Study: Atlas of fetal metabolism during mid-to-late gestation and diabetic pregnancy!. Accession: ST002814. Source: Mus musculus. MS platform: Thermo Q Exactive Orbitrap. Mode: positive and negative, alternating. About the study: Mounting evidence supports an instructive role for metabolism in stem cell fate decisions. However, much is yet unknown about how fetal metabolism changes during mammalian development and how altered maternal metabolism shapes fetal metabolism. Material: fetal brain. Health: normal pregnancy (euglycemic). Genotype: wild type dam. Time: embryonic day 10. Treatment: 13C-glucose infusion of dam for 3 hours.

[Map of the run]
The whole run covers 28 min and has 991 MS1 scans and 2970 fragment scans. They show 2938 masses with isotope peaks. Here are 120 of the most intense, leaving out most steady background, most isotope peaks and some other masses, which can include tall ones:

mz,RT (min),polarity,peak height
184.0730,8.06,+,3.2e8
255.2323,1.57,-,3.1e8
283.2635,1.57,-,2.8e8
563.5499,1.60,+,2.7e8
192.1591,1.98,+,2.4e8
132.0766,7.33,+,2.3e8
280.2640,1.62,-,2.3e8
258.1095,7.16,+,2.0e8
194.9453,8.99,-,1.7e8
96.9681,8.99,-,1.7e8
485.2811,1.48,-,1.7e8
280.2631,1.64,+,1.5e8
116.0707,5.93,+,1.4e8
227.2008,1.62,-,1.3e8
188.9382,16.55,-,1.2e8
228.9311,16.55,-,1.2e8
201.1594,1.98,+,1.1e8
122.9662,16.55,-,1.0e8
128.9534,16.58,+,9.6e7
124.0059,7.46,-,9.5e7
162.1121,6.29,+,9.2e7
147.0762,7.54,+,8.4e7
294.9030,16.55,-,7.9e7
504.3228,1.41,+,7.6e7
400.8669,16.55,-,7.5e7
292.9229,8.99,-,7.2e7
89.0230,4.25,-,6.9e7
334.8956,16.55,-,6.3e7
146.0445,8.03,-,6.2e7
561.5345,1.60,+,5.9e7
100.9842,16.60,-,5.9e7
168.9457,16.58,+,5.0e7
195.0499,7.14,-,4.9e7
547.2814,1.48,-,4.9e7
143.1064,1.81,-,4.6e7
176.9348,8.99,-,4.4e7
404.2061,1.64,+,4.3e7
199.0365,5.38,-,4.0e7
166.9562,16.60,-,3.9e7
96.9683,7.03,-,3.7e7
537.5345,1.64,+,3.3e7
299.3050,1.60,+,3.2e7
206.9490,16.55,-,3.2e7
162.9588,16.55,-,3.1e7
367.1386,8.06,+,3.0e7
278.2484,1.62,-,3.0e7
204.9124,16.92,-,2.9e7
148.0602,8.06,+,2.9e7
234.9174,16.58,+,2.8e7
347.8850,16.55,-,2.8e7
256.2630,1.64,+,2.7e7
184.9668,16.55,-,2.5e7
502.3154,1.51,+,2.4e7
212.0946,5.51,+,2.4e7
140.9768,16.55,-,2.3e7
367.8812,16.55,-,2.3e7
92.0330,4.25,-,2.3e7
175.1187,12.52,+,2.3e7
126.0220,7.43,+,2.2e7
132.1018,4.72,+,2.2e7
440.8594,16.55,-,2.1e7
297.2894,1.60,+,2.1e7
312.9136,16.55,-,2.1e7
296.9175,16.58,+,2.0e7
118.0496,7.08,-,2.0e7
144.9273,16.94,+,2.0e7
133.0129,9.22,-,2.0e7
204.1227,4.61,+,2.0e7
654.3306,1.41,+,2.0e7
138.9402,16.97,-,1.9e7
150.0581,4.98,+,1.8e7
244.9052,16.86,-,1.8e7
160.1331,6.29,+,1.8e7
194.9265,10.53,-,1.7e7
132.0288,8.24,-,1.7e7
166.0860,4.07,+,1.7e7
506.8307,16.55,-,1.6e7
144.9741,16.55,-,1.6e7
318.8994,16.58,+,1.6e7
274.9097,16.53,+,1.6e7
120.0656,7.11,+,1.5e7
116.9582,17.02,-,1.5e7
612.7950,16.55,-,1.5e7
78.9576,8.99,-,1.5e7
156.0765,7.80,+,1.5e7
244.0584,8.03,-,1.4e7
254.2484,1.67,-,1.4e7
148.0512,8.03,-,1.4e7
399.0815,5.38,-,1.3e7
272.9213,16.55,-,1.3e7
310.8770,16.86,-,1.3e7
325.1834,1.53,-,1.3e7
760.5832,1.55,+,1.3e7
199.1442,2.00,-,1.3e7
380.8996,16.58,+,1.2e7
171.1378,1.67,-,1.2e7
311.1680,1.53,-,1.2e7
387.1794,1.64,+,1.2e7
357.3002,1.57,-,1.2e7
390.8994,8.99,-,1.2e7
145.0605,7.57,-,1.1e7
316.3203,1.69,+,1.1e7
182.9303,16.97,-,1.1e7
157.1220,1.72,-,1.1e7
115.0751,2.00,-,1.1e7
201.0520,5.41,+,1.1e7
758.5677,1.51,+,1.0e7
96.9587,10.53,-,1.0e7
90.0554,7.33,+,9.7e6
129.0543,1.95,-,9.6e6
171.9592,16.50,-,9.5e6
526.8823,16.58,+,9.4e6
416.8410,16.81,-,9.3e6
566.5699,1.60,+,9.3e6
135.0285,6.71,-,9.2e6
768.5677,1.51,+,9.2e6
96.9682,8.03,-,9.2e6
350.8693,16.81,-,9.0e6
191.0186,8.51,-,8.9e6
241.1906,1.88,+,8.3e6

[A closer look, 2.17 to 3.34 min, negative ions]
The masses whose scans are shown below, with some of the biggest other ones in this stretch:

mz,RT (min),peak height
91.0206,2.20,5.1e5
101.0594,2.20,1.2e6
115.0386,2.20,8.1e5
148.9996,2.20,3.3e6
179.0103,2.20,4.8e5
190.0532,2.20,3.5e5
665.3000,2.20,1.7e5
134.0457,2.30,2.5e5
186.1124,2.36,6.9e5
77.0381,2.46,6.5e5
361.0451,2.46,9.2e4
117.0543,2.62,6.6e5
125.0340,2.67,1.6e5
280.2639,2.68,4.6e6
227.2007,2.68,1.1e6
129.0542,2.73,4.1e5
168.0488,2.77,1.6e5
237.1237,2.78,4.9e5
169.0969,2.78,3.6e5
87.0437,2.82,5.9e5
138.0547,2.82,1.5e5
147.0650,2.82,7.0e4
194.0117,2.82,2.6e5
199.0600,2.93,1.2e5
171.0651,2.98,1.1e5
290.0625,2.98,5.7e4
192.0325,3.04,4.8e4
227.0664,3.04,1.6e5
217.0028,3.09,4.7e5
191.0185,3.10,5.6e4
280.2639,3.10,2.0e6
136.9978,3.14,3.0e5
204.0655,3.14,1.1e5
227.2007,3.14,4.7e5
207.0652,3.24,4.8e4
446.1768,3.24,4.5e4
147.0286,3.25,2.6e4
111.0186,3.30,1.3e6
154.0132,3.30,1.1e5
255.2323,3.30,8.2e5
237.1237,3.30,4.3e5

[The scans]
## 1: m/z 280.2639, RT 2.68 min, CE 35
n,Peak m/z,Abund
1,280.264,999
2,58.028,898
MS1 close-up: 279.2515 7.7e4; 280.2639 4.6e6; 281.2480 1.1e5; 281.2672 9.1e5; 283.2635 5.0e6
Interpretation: Tentative composition C18H34NO-.

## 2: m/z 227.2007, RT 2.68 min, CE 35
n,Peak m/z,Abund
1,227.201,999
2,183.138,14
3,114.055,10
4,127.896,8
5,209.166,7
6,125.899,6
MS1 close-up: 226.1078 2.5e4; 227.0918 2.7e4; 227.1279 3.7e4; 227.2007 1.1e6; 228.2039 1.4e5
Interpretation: Tentative composition C14H27O2-. A better scan would help confirm this.

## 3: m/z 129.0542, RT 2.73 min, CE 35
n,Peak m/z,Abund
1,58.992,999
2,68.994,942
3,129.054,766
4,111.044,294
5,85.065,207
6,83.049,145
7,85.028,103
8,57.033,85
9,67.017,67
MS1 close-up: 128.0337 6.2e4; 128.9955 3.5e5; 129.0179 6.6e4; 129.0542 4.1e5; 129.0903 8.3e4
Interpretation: No formula scored well. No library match. The spectrum may be mixed.

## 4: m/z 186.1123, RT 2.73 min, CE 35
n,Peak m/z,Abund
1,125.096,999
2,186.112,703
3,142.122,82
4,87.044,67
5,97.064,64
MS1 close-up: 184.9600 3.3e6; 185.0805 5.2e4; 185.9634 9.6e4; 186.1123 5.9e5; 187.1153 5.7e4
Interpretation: The ion is C9H16NO3-. A better scan would help confirm this.

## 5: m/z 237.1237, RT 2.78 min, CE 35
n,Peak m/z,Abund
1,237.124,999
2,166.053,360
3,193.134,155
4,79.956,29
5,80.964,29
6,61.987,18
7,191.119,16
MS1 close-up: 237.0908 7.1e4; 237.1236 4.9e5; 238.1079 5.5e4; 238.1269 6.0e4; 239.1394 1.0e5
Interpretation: Tentative composition C12H17N2O3-. A better scan would help confirm this.

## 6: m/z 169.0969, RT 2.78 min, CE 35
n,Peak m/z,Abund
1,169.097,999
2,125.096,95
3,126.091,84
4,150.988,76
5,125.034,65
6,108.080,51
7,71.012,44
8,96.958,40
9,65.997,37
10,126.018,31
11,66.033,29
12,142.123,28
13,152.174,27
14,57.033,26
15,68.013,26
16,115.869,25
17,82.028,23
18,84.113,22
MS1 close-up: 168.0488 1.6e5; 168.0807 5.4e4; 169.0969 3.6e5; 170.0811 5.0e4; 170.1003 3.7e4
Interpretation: Tentative composition C8H13N2O2-. This spectrum alone may not be enough to confirm it.

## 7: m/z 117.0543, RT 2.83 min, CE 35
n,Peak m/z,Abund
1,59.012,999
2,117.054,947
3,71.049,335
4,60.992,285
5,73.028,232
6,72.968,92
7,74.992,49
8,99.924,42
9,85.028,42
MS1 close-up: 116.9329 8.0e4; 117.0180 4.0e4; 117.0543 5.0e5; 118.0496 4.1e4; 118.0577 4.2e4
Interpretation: Losses from the precursor: CH2O2 to 71.049, C4H8 to 60.992. No formula scored well. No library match.

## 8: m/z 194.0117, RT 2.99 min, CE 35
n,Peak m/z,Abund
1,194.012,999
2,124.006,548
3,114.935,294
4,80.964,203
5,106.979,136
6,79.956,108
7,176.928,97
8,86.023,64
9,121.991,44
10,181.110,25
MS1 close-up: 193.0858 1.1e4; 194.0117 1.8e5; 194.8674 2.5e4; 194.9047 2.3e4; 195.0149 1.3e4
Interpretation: Ion C5H8NO5S-, likely [M-H]- of C5H9NO5S; structure open.

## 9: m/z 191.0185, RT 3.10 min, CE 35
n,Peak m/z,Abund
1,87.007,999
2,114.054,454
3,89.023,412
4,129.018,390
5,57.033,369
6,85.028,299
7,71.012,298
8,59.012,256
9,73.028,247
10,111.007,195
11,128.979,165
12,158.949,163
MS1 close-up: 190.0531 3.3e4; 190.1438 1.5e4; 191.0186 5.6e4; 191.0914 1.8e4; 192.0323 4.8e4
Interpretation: The ion is C6H7O7-.

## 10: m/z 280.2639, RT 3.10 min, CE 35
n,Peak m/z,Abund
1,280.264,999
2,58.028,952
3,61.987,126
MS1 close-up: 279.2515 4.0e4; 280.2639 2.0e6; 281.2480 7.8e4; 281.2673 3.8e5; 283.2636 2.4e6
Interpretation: The ion is C18H34NO-.

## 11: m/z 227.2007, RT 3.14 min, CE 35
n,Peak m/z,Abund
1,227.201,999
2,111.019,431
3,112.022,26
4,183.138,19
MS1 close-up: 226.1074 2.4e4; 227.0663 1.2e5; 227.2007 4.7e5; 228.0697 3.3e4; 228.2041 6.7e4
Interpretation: Tentative composition C14H27O2-.

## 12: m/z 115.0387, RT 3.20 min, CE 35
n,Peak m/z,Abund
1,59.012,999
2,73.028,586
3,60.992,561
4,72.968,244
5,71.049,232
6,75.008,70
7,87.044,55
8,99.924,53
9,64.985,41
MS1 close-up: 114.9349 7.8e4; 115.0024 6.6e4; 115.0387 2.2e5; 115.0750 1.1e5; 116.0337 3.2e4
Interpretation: Losses from the precursor: C2H2O to 73.028. No formula scored well. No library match. The spectrum may be mixed.

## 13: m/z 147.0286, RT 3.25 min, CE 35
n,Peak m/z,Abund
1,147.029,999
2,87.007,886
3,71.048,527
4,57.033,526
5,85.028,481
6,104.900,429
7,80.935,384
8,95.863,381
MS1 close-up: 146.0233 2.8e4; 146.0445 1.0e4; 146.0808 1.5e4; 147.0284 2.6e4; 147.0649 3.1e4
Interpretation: The ion is C5H7O5-. A better scan would help confirm this. The spectrum may be mixed.

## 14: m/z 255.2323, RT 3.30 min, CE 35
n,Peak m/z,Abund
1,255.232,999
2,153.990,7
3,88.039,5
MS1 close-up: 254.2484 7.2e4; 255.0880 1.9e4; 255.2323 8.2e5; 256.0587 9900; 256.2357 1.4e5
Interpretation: The ion is C16H31O2-. A better scan would help confirm this.

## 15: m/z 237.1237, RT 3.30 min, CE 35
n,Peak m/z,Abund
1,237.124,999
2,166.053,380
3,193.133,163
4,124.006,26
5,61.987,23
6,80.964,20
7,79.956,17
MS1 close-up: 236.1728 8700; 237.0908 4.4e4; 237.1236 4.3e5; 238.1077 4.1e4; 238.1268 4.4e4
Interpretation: Tentative composition C12H17N2O3-. A better scan would help confirm this.

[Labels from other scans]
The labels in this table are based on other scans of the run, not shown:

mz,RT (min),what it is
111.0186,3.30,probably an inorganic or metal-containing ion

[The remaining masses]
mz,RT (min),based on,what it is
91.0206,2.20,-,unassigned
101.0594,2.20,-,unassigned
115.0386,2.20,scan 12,unassigned
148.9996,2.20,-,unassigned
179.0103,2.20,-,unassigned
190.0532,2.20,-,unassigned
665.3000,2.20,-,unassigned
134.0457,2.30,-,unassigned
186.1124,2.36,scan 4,probably C9H16NO3-
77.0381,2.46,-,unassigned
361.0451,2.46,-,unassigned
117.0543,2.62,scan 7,unassigned
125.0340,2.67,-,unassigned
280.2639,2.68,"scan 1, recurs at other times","tentatively C18H34NO- (perhaps background, or a peak's tail)"
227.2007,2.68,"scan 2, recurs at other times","tentatively C14H27O2- (perhaps background, or a peak's tail)"
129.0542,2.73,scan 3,unassigned
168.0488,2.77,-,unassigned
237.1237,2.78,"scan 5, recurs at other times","tentatively C12H17N2O3- (perhaps background, or a peak's tail)"
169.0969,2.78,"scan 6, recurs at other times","tentatively C8H13N2O2- (perhaps background, or a peak's tail)"
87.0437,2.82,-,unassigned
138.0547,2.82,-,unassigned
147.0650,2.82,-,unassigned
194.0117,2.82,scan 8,probably C5H9NO5S [M-H]-
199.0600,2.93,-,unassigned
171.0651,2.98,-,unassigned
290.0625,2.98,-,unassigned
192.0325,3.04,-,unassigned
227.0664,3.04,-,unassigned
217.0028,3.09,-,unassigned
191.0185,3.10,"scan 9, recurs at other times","probably C6H7O7- (perhaps background, or a peak's tail)"
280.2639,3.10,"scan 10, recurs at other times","probably C18H34NO- (perhaps background, or a peak's tail)"
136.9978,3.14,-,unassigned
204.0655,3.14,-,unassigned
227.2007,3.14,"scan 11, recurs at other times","tentatively C14H27O2- (perhaps background, or a peak's tail)"
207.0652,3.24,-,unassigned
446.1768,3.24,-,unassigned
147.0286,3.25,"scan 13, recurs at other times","probably C5H7O5- (the spectrum may be mixed) (perhaps background, or a peak's tail)"
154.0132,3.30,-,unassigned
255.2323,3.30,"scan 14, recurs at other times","probably C16H31O2- (perhaps background, or a peak's tail)"
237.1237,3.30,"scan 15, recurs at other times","tentatively C12H17N2O3- (perhaps background, or a peak's tail)"